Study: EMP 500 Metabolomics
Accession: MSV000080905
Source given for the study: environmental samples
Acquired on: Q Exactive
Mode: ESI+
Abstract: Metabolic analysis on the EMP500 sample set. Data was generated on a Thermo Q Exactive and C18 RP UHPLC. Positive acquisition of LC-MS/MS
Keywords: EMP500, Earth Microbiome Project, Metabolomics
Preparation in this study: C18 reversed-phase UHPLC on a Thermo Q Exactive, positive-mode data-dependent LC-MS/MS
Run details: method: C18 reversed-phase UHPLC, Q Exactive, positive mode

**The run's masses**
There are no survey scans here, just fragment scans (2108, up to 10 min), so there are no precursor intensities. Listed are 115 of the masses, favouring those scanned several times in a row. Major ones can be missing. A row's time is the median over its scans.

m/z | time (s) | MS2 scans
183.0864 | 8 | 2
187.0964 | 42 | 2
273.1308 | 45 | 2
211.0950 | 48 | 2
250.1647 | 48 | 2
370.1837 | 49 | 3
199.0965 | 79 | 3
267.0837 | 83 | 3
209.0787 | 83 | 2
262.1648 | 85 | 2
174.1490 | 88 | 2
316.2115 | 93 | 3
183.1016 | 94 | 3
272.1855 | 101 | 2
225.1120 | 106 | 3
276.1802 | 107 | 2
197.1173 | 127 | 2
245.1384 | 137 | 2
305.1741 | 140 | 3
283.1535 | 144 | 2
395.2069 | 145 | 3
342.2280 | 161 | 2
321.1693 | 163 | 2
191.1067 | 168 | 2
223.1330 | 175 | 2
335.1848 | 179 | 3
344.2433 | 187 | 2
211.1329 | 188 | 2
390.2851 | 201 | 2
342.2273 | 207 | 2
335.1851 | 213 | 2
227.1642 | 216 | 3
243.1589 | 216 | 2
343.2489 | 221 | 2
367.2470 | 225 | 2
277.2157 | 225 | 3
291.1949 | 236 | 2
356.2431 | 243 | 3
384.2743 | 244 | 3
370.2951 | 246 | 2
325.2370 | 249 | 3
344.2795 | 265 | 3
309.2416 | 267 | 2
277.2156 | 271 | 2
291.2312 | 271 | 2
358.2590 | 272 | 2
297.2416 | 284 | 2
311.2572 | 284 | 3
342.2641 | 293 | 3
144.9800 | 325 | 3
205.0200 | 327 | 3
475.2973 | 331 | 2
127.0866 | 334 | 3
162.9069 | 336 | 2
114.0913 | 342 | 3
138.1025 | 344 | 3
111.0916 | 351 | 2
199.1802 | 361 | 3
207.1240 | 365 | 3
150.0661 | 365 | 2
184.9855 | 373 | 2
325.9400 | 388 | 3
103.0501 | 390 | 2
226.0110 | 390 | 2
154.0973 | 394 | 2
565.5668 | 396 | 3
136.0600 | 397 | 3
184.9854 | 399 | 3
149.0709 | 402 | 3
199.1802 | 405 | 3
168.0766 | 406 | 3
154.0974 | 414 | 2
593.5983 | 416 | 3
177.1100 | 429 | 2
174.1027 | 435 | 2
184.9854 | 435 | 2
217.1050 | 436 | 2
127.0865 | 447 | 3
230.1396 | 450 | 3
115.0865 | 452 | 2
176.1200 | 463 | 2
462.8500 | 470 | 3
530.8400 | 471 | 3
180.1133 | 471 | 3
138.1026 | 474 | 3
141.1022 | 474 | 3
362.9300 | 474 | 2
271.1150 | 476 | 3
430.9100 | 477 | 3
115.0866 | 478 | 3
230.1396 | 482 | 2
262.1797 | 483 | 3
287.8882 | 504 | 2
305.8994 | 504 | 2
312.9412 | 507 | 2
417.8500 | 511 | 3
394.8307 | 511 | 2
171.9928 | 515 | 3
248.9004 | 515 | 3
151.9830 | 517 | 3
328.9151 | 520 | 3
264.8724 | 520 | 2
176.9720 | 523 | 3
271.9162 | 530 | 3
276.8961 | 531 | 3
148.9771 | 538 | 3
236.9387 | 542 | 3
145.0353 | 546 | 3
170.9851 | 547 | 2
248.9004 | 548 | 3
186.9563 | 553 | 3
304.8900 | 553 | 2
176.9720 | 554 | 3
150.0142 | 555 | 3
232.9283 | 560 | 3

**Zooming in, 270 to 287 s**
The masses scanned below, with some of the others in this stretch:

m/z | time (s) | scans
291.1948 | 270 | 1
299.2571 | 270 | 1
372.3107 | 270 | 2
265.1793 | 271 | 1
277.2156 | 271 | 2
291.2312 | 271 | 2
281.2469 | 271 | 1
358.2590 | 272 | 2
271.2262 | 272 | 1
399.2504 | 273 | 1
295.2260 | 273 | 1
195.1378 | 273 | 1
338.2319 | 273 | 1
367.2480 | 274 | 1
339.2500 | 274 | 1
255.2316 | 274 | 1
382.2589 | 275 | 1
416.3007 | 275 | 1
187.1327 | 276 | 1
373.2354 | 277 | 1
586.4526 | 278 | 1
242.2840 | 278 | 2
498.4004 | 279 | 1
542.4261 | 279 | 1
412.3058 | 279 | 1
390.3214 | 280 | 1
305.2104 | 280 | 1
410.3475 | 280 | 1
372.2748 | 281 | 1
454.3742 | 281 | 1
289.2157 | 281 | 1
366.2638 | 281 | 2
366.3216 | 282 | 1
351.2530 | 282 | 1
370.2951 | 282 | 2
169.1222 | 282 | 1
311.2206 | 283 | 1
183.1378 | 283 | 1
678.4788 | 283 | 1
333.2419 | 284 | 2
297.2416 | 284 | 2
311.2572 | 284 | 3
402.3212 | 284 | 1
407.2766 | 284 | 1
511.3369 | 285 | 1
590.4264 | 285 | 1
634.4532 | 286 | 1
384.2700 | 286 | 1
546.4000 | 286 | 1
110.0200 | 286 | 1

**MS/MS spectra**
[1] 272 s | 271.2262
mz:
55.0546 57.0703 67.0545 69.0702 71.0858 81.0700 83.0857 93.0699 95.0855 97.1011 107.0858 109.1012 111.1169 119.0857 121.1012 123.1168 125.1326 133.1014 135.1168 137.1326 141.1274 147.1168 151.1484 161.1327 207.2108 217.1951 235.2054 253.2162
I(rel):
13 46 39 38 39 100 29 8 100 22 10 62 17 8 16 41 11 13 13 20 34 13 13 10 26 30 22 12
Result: Level 3: related to the [M+H-H2O]+ ion of 8-hydroxy-8-(3-octyloxiran-2-yl)octanoic acid, CCCCCCCCC1OC1C(O)CCCCCCC(=O)O, with -C2H2 (-26.0157 Da). That gives C16H31O3+. Treat the relationship as a lead only.
Fragment ions: 55.0546 C4H7+; 57.0703 C4H9+; 67.0545 C5H7+; 69.0702 C5H9+; 71.0858 C5H11+; 81.0700 C6H9+; 83.0857 C6H11+; 93.0699 C7H9+; 95.0855 C7H11+; 97.1011 C7H13+; 107.0858 C8H11+; 109.1012 C8H13+; 111.1169 C8H15+; 119.0857 C9H11+; 121.1012 C9H13+; 123.1168 C9H15+; 125.1326 C9H17+; 133.1014 C10H13+; 135.1168 C10H15+; 137.1326 C10H17+; 141.1274 C9H17O+; 147.1168 C11H15+; 151.1484 C11H19+; 207.2108 C15H27+; 217.1951 C16H25+; 235.2054 C16H27O+; 253.2162 C16H29O2+

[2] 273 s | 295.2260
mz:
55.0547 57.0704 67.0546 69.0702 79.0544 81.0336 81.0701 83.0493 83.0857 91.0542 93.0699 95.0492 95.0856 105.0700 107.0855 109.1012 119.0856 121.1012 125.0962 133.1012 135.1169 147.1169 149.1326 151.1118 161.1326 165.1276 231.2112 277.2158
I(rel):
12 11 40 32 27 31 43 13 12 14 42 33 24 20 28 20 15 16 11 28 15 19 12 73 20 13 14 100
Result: Ion formula C18H31O3+; adduct and structure open. Estimated probability 1.00. Class: Fatty Acyls.
Fragment ions: 55.0547 C4H7+; 57.0704 C4H9+; 67.0546 C5H7+; 69.0702 C5H9+; 79.0544 C6H7+; 81.0336 C5H5O+; 81.0701 C6H9+; 83.0493 C5H7O+; 83.0857 C6H11+; 91.0542 C7H7+; 93.0699 C7H9+; 95.0492 C6H7O+; 95.0856 C7H11+; 105.0700 C8H9+; 107.0855 C8H11+; 109.1012 C8H13+; 119.0856 C9H11+; 121.1012 C9H13+; 125.0962 C8H13O+; 133.1012 C10H13+; 135.1169 C10H15+; 147.1169 C11H15+; 149.1326 C11H17+; 151.1118 C10H15O+; 161.1326 C12H17+; 165.1276 C11H17O+; 231.2112 C17H27+; 277.2158 C18H29O2+

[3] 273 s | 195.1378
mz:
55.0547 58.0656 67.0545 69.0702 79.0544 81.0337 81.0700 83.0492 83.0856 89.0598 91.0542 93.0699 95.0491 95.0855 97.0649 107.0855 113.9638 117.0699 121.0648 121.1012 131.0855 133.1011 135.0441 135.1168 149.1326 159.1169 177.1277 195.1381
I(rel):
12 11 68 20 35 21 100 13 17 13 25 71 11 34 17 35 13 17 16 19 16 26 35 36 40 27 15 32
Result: Ion formula C12H19O2+; adduct and structure open. Estimated probability 1.00.
Fragment ions: 55.0547 C4H7+; 67.0545 C5H7+; 69.0702 C5H9+; 79.0544 C6H7+; 81.0337 C5H5O+; 81.0700 C6H9+; 83.0492 C5H7O+; 83.0856 C6H11+; 91.0542 C7H7+; 93.0699 C7H9+; 95.0491 C6H7O+; 95.0855 C7H11+; 97.0649 C6H9O+; 107.0855 C8H11+; 117.0699 C9H9+; 121.0648 C8H9O+; 121.1012 C9H13+; 131.0855 C10H11+; 133.1011 C10H13+; 135.1168 C10H15+; 149.1326 C11H17+; 159.1169 C12H15+; 177.1277 C12H17O+; 195.1381 precursor

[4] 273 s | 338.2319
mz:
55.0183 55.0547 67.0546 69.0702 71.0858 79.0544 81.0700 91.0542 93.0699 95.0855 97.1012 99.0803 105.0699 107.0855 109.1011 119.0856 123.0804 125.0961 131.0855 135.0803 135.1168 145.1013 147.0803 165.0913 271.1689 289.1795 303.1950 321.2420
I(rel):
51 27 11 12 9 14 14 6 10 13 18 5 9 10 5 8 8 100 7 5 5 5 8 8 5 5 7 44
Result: Best ion formula, uncertain: C19H32NO4+. Estimated probability 0.81.
Fragment ions: 55.0183 C3H3O+; 55.0547 C4H7+; 67.0546 C5H7+; 69.0702 C5H9+; 71.0858 C5H11+; 79.0544 C6H7+; 81.0700 C6H9+; 91.0542 C7H7+; 93.0699 C7H9+; 95.0855 C7H11+; 97.1012 C7H13+; 99.0803 C6H11O+; 105.0699 C8H9+; 107.0855 C8H11+; 109.1011 C8H13+; 119.0856 C9H11+; 123.0804 C8H11O+; 125.0961 C8H13O+; 131.0855 C10H11+; 135.0803 C9H11O+; 135.1168 C10H15+; 145.1013 C11H13+; 147.0803 C10H11O+; 165.0913 C10H13O2+; 271.1689 C18H23O2+; 289.1795 C18H25O3+; 303.1950 C19H27O3+

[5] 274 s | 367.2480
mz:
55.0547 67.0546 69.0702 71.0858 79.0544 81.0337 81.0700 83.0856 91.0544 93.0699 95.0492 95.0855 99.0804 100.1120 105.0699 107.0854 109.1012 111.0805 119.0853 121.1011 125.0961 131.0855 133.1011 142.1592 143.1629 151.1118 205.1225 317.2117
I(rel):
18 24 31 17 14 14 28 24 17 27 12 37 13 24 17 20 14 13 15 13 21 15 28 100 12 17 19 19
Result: C21H35O5+; most likely C21H34O5 as [M+H]+. No structure assigned. Estimated probability 0.72.
Fragment ions: 55.0547 C4H7+; 67.0546 C5H7+; 69.0702 C5H9+; 71.0858 C5H11+; 79.0544 C6H7+; 81.0337 C5H5O+; 81.0700 C6H9+; 83.0856 C6H11+; 91.0544 C7H7+; 93.0699 C7H9+; 95.0492 C6H7O+; 95.0855 C7H11+; 99.0804 C6H11O+; 105.0699 C8H9+; 107.0854 C8H11+; 109.1012 C8H13+; 111.0805 C7H11O+; 119.0853 C9H11+; 121.1011 C9H13+; 125.0961 C8H13O+; 131.0855 C10H11+; 133.1011 C10H13+; 151.1118 C10H15O+; 205.1225 C13H17O2+; 317.2117 C20H29O3+

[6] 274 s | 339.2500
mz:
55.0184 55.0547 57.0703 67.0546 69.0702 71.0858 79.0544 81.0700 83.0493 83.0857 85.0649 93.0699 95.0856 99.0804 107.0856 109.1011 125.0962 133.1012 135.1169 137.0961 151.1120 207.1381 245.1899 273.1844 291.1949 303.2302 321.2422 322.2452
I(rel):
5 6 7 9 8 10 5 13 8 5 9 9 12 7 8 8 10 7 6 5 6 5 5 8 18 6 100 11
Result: C20H35O4+; most likely C20H34O4 as [M+H]+. No structure assigned. Estimated probability 0.79.
Fragment ions: 55.0184 C3H3O+; 55.0547 C4H7+; 57.0703 C4H9+; 67.0546 C5H7+; 69.0702 C5H9+; 71.0858 C5H11+; 79.0544 C6H7+; 81.0700 C6H9+; 83.0493 C5H7O+; 83.0857 C6H11+; 85.0649 C5H9O+; 93.0699 C7H9+; 95.0856 C7H11+; 99.0804 C6H11O+; 107.0856 C8H11+; 109.1011 C8H13+; 125.0962 C8H13O+; 133.1012 C10H13+; 135.1169 C10H15+; 137.0961 C9H13O+; 151.1120 C10H15O+; 207.1381 C13H19O2+; 245.1899 C17H25O+; 273.1844 C18H25O2+; 291.1949 C18H27O3+; 303.2302 C20H31O2+; 321.2422 C20H33O3+

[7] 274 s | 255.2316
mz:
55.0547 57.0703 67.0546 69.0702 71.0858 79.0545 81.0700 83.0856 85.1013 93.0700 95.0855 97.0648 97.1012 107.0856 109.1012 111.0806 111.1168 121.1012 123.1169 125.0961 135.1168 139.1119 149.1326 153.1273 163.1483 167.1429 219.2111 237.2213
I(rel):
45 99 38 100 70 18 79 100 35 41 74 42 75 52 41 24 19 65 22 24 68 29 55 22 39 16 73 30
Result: Ion formula C16H31O2+; adduct and structure open. Estimated probability 1.00. Class: Fatty Acyls.
Fragment ions: 55.0547 C4H7+; 57.0703 C4H9+; 67.0546 C5H7+; 69.0702 C5H9+; 71.0858 C5H11+; 79.0545 C6H7+; 81.0700 C6H9+; 83.0856 C6H11+; 85.1013 C6H13+; 93.0700 C7H9+; 95.0855 C7H11+; 97.0648 C6H9O+; 97.1012 C7H13+; 107.0856 C8H11+; 109.1012 C8H13+; 111.0806 C7H11O+; 111.1168 C8H15+; 121.1012 C9H13+; 123.1169 C9H15+; 125.0961 C8H13O+; 135.1168 C10H15+; 139.1119 C9H15O+; 153.1273 C10H17O+; 167.1429 C11H19O+; 219.2111 C16H27+; 237.2213 C16H29O+

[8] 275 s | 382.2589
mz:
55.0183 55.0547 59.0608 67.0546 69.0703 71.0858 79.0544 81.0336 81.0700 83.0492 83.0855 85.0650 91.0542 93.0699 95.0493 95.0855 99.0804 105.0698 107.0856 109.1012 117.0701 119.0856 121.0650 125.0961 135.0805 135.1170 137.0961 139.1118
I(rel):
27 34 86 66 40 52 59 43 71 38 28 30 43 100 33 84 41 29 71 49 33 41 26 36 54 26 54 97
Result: C21H36NO5+; most likely C21H32O5 as [M+NH4]+. No structure assigned. Estimated probability 0.84.
Fragment ions: 55.0183 C3H3O+; 55.0547 C4H7+; 67.0546 C5H7+; 69.0703 C5H9+; 71.0858 C5H11+; 79.0544 C6H7+; 81.0336 C5H5O+; 81.0700 C6H9+; 83.0492 C5H7O+; 83.0855 C6H11+; 85.0650 C5H9O+; 91.0542 C7H7+; 93.0699 C7H9+; 95.0493 C6H7O+; 95.0855 C7H11+; 99.0804 C6H11O+; 105.0698 C8H9+; 107.0856 C8H11+; 109.1012 C8H13+; 117.0701 C9H9+; 119.0856 C9H11+; 121.0650 C8H9O+; 125.0961 C8H13O+; 135.0805 C9H11O+; 135.1170 C10H15+; 137.0961 C9H13O+; 139.1118 C9H15O+

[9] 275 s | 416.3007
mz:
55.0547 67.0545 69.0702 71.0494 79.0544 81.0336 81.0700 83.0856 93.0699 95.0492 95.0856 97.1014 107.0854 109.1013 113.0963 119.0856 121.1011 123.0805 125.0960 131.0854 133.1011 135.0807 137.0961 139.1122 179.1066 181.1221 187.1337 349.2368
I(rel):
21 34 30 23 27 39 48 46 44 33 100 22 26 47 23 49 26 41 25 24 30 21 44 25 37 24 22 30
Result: C22H42NO6+; most likely C22H38O6 as [M+NH4]+. No structure assigned. Estimated probability 0.86.
Fragment ions: 55.0547 C4H7+; 67.0545 C5H7+; 69.0702 C5H9+; 71.0494 C4H7O+; 79.0544 C6H7+; 81.0336 C5H5O+; 81.0700 C6H9+; 83.0856 C6H11+; 93.0699 C7H9+; 95.0492 C6H7O+; 95.0856 C7H11+; 97.1014 C7H13+; 107.0854 C8H11+; 109.1013 C8H13+; 113.0963 C7H13O+; 119.0856 C9H11+; 121.1011 C9H13+; 123.0805 C8H11O+; 125.0960 C8H13O+; 131.0854 C10H11+; 133.1011 C10H13+; 135.0807 C9H11O+; 137.0961 C9H13O+; 139.1122 C9H15O+; 179.1066 C11H15O2+; 181.1221 C11H17O2+; 187.1337 C10H19O3+; 349.2368 C21H33O4+

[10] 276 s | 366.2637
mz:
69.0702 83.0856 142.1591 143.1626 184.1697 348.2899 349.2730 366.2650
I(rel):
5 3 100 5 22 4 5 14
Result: Best ion formula, uncertain: C21H36NO4+. Another ion of the same compound would help confirm this. Estimated probability 0.70.
Fragment ions: 69.0702 C5H9+; 142.1591 C9H20N+; 184.1697 C11H22NO+; 366.2650 precursor

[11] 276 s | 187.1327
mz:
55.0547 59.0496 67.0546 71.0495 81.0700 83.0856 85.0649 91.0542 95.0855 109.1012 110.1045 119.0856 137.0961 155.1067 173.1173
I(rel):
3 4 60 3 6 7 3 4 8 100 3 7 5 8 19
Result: C10H19O3+; most likely C10H18O3 as [M+H]+. No structure assigned. Estimated probability 0.99.
Ranked candidates for C10H18O3 [M+H]+: 0.33 Methyl 9-oxononanoate, COC(=O)CCCCCCCC=O; 0.67 other
Fragment ions: 59.0496 C3H7O+; 67.0546 C5H7+; 81.0700 C6H9+; 83.0856 C6H11+; 95.0855 C7H11+; 109.1012 C8H13+; 119.0856 C9H11+; 137.0961 C9H13O+; 155.1067 C9H15O2+; 173.1173 C9H17O3+

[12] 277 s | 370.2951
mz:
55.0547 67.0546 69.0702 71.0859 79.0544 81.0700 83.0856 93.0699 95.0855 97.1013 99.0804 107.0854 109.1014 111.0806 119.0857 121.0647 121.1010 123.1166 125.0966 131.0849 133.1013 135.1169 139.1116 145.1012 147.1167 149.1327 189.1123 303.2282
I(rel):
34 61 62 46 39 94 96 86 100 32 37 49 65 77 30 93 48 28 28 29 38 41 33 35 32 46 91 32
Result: C21H40NO4+; most likely C21H36O4 as [M+NH4]+. No structure assigned. Estimated probability 0.94.
Ranked candidates for C21H36O4 [M+NH4]+: 0.05 CCCCCC(C)(O)C=CC1CCC(=O)C1CCCCCCC(=O)O; 0.04 9,11-methane-epoxy Prostaglandin F1alpha, CCCCCC(O)C=CC1C2CC(CO2)C1CCCCCCC(=O)O; 0.04 CCCCCC=CCC1C2CC(OO2)C1CCCCCCCC(=O)O; 0.03 5-(7-carboxyheptyl)-2-hexylcyclohex-3-ene-1-carboxylic acid, CCCCCCC1C=CC(CCCCCCCC(=O)O)CC1C(=O)O; 0.84 other
Fragment ions: 55.0547 C4H7+; 67.0546 C5H7+; 69.0702 C5H9+; 71.0859 C5H11+; 79.0544 C6H7+; 81.0700 C6H9+; 83.0856 C6H11+; 93.0699 C7H9+; 95.0855 C7H11+; 97.1013 C7H13+; 99.0804 C6H11O+; 107.0854 C8H11+; 109.1014 C8H13+; 111.0806 C7H11O+; 119.0857 C9H11+; 121.0647 C8H9O+; 121.1010 C9H13+; 123.1166 C9H15+; 125.0966 C8H13O+; 131.0849 C10H11+; 133.1013 C10H13+; 135.1169 C10H15+; 139.1116 C9H15O+; 145.1012 C11H13+; 147.1167 C11H15+; 149.1327 C11H17+; 189.1123 C9H17O4+

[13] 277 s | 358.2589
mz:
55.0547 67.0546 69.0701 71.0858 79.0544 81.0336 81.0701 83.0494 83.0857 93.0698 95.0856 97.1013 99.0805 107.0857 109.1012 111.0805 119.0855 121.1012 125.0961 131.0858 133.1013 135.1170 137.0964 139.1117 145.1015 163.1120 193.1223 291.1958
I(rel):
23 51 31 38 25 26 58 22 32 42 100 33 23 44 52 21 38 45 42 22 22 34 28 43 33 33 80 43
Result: Best ion formula, uncertain: C19H36NO5+. Estimated probability 0.87.
Fragment ions: 55.0547 C4H7+; 67.0546 C5H7+; 69.0701 C5H9+; 71.0858 C5H11+; 79.0544 C6H7+; 81.0336 C5H5O+; 81.0701 C6H9+; 83.0494 C5H7O+; 83.0857 C6H11+; 93.0698 C7H9+; 95.0856 C7H11+; 97.1013 C7H13+; 99.0805 C6H11O+; 107.0857 C8H11+; 109.1012 C8H13+; 111.0805 C7H11O+; 119.0855 C9H11+; 121.1012 C9H13+; 125.0961 C8H13O+; 131.0858 C10H11+; 133.1013 C10H13+; 135.1170 C10H15+; 137.0964 C9H13O+; 139.1117 C9H15O+; 145.1015 C11H13+; 163.1120 C11H15O+; 193.1223 C12H17O2+; 291.1958 C18H27O3+

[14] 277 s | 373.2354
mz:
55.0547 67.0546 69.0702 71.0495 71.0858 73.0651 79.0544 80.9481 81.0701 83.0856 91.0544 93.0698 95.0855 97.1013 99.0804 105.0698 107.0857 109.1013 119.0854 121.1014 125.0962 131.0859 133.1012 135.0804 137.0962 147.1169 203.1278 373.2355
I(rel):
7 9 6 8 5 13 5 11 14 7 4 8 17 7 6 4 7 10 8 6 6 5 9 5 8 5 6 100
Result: Best ion formula, uncertain: C21H34NaO4+. Another ion of the same compound would help confirm this. Estimated probability 0.89.
Fragment ions: 55.0547 C4H7+; 67.0546 C5H7+; 69.0702 C5H9+; 71.0495 C4H7O+; 71.0858 C5H11+; 73.0651 C4H9O+; 79.0544 C6H7+; 81.0701 C6H9+; 83.0856 C6H11+; 91.0544 C7H7+; 93.0698 C7H9+; 95.0855 C7H11+; 97.1013 C7H13+; 99.0804 C6H11O+; 105.0698 C8H9+; 107.0857 C8H11+; 109.1013 C8H13+; 119.0854 C9H11+; 121.1014 C9H13+; 125.0962 C8H13O+; 131.0859 C10H11+; 133.1012 C10H13+; 135.0804 C9H11O+; 137.0962 C9H13O+; 147.1169 C11H15+; 203.1278 C10H19O4+; 373.2355 precursor

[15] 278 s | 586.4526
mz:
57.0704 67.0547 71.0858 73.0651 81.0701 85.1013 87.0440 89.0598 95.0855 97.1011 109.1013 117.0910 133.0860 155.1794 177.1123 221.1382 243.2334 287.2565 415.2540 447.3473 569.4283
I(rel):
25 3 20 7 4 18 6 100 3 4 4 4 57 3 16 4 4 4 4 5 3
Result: [M+NH4]+ of C29H60O10; a weak lead is CCCCCCCCCCCOCCOCCOCCOCCOCCOCCOCCOCCOCCO or something close to it. Estimated probability 0.61. Class: Organooxygen compounds.
Fragment ions: 57.0704 C4H9+; 71.0858 C5H11+; 73.0651 C4H9O+; 85.1013 C6H13+; 87.0440 C4H7O2+; 89.0598 C4H9O2+; 97.1011 C7H13+; 117.0910 C6H13O2+; 133.0860 C6H13O3+; 177.1123 C8H17O4+; 221.1382 C10H21O5+; 415.2540 C18H39O10+

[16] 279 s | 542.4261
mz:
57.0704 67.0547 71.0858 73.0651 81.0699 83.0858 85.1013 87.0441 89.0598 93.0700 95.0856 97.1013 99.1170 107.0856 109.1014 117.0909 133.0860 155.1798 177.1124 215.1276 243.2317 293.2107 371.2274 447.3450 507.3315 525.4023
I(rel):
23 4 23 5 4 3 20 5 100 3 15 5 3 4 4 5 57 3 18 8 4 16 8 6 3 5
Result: [M+NH4]+ of C27H56O9; a weak lead is CCCCCCCCCCCOCCOCCOCCOCCOCCOCCOCCOCCO or something close to it. Estimated probability 0.51. Class: Organooxygen compounds.
Ranked candidates for C27H56O9 [M+NH4]+: 0.42 CCCCCCCCCCCOCCOCCOCCOCCOCCOCCOCCOCCO; 0.58 other
Fragment ions: 57.0704 C4H9+; 71.0858 C5H11+; 73.0651 C4H9O+; 81.0699 C6H9+; 85.1013 C6H13+; 87.0441 C4H7O2+; 89.0598 C4H9O2+; 95.0856 C7H11+; 97.1013 C7H13+; 109.1014 C8H13+; 117.0909 C6H13O2+; 133.0860 C6H13O3+; 177.1124 C8H17O4+; 215.1276 C11H19O4+; 293.2107 C18H29O3+; 371.2274 C16H35O9+; 525.4023 C27H57O9+

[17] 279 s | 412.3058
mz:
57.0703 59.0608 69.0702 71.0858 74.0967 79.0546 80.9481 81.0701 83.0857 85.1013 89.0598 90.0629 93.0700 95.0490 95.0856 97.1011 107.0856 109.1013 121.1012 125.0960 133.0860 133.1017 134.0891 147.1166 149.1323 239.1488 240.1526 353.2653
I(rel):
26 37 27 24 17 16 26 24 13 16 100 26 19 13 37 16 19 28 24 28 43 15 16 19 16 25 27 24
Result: Best ion formula, uncertain: C23H42NO5+. Estimated probability 0.86.
Ranked candidates for C23H38O5 [M+NH4]+: 0.11 Gemeprost, CCCCC(C)(C)C(O)C=CC1C(O)CC(=O)C1CCCCC=CC(=O)OC; 0.89 other
Fragment ions: 57.0703 C4H9+; 69.0702 C5H9+; 71.0858 C5H11+; 74.0967 C4H12N+; 79.0546 C6H7+; 81.0701 C6H9+; 83.0857 C6H11+; 85.1013 C6H13+; 93.0700 C7H9+; 95.0490 C6H7O+; 95.0856 C7H11+; 97.1011 C7H13+; 107.0856 C8H11+; 109.1013 C8H13+; 121.1012 C9H13+; 125.0960 C8H13O+; 133.1017 C10H13+; 147.1166 C11H15+; 149.1323 C11H17+

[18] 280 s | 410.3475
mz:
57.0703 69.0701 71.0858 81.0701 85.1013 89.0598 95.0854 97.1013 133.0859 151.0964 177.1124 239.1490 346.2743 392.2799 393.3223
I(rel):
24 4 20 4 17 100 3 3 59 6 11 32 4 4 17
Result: [M+NH4]+ of C21H44O6; a weak lead is 2-[2-[2-[2-(2-undecoxyethoxy)ethoxy]ethoxy]ethoxy]ethanol, CCCCCCCCCCCOCCOCCOCCOCCOCCO or something close to it. Estimated probability 0.56. Class: Organooxygen compounds.
Fragment ions: 57.0703 C4H9+; 71.0858 C5H11+; 81.0701 C6H9+; 85.1013 C6H13+; 151.0964 C6H15O4+; 239.1490 C10H23O6+; 393.3223 C21H45O6+

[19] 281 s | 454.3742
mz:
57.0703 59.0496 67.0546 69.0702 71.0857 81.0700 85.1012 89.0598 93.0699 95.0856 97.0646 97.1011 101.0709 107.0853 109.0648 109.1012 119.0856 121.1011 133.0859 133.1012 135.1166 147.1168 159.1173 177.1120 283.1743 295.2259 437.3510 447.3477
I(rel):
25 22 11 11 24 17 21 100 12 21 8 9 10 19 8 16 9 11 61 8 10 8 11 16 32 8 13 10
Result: Best ion formula, uncertain: C23H52NO7+. Estimated probability 0.58.
Ranked candidates for C23H48O7 [M+NH4]+: 0.38 CCCCCCCCCCCOCCOCCOCCOCCOCCOCCO; 0.62 other
Fragment ions: 57.0703 C4H9+; 59.0496 C3H7O+; 67.0546 C5H7+; 69.0702 C5H9+; 71.0857 C5H11+; 81.0700 C6H9+; 85.1012 C6H13+; 89.0598 C4H9O2+; 93.0699 C7H9+; 95.0856 C7H11+; 97.0646 C6H9O+; 97.1011 C7H13+; 107.0853 C8H11+; 109.0648 C7H9O+; 109.1012 C8H13+; 119.0856 C9H11+; 121.1011 C9H13+; 133.0859 C6H13O3+; 133.1012 C10H13+; 135.1166 C10H15+; 147.1168 C11H15+; 159.1173 C12H15+; 177.1120 C8H17O4+; 283.1743 C12H27O7+

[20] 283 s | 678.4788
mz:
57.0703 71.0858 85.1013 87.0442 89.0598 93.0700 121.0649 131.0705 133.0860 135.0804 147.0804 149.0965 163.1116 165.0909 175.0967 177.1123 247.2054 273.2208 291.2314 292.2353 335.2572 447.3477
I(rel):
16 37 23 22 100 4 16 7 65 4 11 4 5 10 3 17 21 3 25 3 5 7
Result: [M+NH4]+ of C35H64O11; a weak lead is CCCCCCCCCc1ccc(OCCOCCOCCOCCOCCOCCOCCOCCOCCOCCO)cc1 or something close to it. Estimated probability 0.52.
Ranked candidates for C35H64O11 [M+NH4]+: 0.17 CCCCCCCCCc1ccc(OCCOCCOCCOCCOCCOCCOCCOCCOCCOCCO)cc1; 0.14 CCCCCCC(C)(C)c1ccc(OCCOCCOCCOCCOCCOCCOCCOCCOCCOCCO)cc1; 0.06 CC(C)CC(C)CC(C)c1ccc(OCCOCCOCCOCCOCCOCCOCCOCCOCCOCCO)cc1; 0.63 other
Fragment ions: 57.0703 C4H9+; 71.0858 C5H11+; 85.1013 C6H13+; 87.0442 C4H7O2+; 89.0598 C4H9O2+; 121.0649 C8H9O+; 131.0705 C6H11O3+; 133.0860 C6H13O3+; 147.0804 C10H11O+; 163.1116 C11H15O+; 165.0909 C10H13O2+; 177.1123 C8H17O4+; 247.2054 C17H27O+; 291.2314 C19H31O2+; 335.2572 C21H35O3+

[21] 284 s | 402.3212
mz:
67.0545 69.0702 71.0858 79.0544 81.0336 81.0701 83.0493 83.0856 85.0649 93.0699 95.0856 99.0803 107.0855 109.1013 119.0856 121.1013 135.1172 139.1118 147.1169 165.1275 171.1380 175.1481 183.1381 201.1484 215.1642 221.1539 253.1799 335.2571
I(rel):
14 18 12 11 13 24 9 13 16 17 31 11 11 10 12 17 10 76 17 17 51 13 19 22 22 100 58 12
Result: Best ion formula, uncertain: C22H44NO5+. Estimated probability 0.57.
Fragment ions: 67.0545 C5H7+; 69.0702 C5H9+; 71.0858 C5H11+; 79.0544 C6H7+; 81.0336 C5H5O+; 81.0701 C6H9+; 83.0493 C5H7O+; 83.0856 C6H11+; 85.0649 C5H9O+; 93.0699 C7H9+; 95.0856 C7H11+; 99.0803 C6H11O+; 107.0855 C8H11+; 109.1013 C8H13+; 119.0856 C9H11+; 121.1013 C9H13+; 135.1172 C10H15+; 139.1118 C9H15O+; 147.1169 C11H15+; 165.1275 C11H17O+; 171.1380 C10H19O2+; 175.1481 C13H19+; 183.1381 C11H19O2+; 201.1484 C11H21O3+; 215.1642 C12H23O3+; 221.1539 C14H21O2+; 335.2571 C21H35O3+

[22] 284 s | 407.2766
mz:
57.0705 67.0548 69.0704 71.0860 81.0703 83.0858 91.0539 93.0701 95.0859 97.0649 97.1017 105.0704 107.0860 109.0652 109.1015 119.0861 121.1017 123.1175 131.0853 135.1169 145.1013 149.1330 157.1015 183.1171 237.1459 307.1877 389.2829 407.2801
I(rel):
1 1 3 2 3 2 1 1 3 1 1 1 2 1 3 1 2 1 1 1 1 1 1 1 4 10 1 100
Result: Small ions: 157.1015 C12H13+, 149.1330 C11H17+, 145.1013 C11H13+, 135.1169 C10H15+, 131.0853 C10H11+, 123.1175 C9H15+, 121.1017 C9H13+, 119.0861 C9H11+, 109.1015 C8H13+, 109.0652 C7H9O+, 107.0860 C8H11+, 105.0704 C8H9+, 97.1017 C7H13+, 95.0859 C7H11+, 93.0701 C7H9+, 91.0539 C7H7+, 83.0858 C6H11+, 81.0703 C6H9+, 71.0860 C5H11+, 69.0704 C5H9+, 67.0548 C5H7+, 57.0705 C4H9+. Ranked ion formulas (unconfirmed): C22H40NaO5+, score 0.08.

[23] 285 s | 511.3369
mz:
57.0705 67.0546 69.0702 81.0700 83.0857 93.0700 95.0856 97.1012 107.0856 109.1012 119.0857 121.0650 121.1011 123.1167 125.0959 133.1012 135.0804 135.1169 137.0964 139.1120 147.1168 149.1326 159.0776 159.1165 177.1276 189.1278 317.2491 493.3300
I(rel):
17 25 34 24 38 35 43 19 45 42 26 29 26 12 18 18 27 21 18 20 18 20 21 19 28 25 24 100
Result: Best ion formula, uncertain: C30H48NaO5+. Estimated probability 0.59.
Ranked candidates for C30H48O5 [M+Na]+: 0.14 alisol F, CC1CC(C(O)C(C)(C)O)OC2CC3(C)C(=C12)CC(O)C1C2(C)CCC(=O)C(C)(C)C2CCC13C; 0.86 other
Fragment ions: 57.0705 C4H9+; 67.0546 C5H7+; 69.0702 C5H9+; 81.0700 C6H9+; 83.0857 C6H11+; 93.0700 C7H9+; 95.0856 C7H11+; 97.1012 C7H13+; 107.0856 C8H11+; 109.1012 C8H13+; 119.0857 C9H11+; 121.0650 C8H9O+; 121.1011 C9H13+; 123.1167 C9H15+; 125.0959 C8H13O+; 133.1012 C10H13+; 135.0804 C9H11O+; 135.1169 C10H15+; 137.0964 C9H13O+; 139.1120 C9H15O+; 147.1168 C11H15+; 149.1326 C11H17+; 159.0776 C9H12NaO+; 159.1165 C12H15+; 177.1276 C12H17O+; 189.1278 C13H17O+; 317.2491 C21H33O2+; 493.3300 C30H46NaO4+

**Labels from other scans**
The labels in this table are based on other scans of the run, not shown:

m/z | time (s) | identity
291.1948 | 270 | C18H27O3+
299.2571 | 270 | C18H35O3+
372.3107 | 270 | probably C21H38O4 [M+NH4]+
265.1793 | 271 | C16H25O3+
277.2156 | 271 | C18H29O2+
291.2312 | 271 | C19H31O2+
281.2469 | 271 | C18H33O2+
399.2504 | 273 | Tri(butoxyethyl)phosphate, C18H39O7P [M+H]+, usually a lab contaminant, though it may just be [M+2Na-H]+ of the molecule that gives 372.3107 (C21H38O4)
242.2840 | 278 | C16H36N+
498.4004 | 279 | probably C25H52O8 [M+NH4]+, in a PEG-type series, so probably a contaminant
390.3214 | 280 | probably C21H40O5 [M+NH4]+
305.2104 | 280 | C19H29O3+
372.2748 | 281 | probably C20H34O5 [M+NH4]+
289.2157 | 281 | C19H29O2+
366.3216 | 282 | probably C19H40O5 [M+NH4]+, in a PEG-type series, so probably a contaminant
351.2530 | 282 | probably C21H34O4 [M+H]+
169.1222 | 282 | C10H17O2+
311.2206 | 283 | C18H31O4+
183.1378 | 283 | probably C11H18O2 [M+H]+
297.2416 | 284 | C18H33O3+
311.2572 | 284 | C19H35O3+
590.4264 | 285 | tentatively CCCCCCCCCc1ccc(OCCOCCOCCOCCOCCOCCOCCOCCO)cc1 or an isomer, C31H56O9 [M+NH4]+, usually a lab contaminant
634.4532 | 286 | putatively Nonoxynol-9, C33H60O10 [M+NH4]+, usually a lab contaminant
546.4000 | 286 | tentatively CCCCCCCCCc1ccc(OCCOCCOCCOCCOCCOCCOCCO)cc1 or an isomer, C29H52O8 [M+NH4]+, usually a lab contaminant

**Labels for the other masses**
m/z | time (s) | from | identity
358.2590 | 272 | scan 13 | tentatively C19H36NO5+
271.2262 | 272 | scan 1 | C16H31O3+
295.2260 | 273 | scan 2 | C18H31O3+
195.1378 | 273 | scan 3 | C12H19O2+
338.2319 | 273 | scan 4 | tentatively C19H32NO4+
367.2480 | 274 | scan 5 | probably C21H34O5 [M+H]+
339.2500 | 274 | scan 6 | probably C20H34O4 [M+H]+
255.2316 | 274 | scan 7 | C16H31O2+
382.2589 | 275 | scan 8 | probably C21H32O5 [M+NH4]+
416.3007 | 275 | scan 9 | probably C22H38O6 [M+NH4]+
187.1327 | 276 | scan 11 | probably C10H18O3 [M+H]+
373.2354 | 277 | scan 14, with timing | probably [M+Na]+ of the molecule that gives 351.2530 (C21H34O4)
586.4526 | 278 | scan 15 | tentatively CCCCCCCCCCCOCCOCCOCCOCCOCCOCCOCCOCCOCCO or an isomer, C29H60O10 [M+NH4]+, usually a lab contaminant
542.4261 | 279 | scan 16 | tentatively CCCCCCCCCCCOCCOCCOCCOCCOCCOCCOCCOCCO or an isomer, C27H56O9 [M+NH4]+, usually a lab contaminant
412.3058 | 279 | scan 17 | tentatively C23H42NO5+
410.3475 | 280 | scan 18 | tentatively 2-[2-[2-[2-(2-undecoxyethoxy)ethoxy]ethoxy]ethoxy]ethanol or an isomer, C21H44O6 [M+NH4]+, usually a lab contaminant
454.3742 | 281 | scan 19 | tentatively C23H52NO7+, in a PEG-type series, so probably a contaminant
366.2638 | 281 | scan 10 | tentatively C21H36NO4+
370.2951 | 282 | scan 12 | probably C21H36O4 [M+NH4]+, in a PEG-type series, so probably a contaminant
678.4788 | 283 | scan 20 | tentatively CCCCCCCCCc1ccc(OCCOCCOCCOCCOCCOCCOCCOCCOCCOCCO)cc1 or an isomer, C35H64O11 [M+NH4]+, usually a lab contaminant
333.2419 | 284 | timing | probably [M+H-H2O]+ of the molecule that gives 351.2530 (C21H34O4)
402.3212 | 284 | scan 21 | tentatively C22H44NO5+
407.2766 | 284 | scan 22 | not assigned
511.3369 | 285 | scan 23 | tentatively C30H48NaO5+
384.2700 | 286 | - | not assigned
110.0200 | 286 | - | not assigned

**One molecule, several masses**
- At 282 s, 3 masses probably come from one molecule, C21H34O4: 351.2530 [M+H]+, 373.2354 [M+Na]+ and 333.2419 [M+H-H2O]+.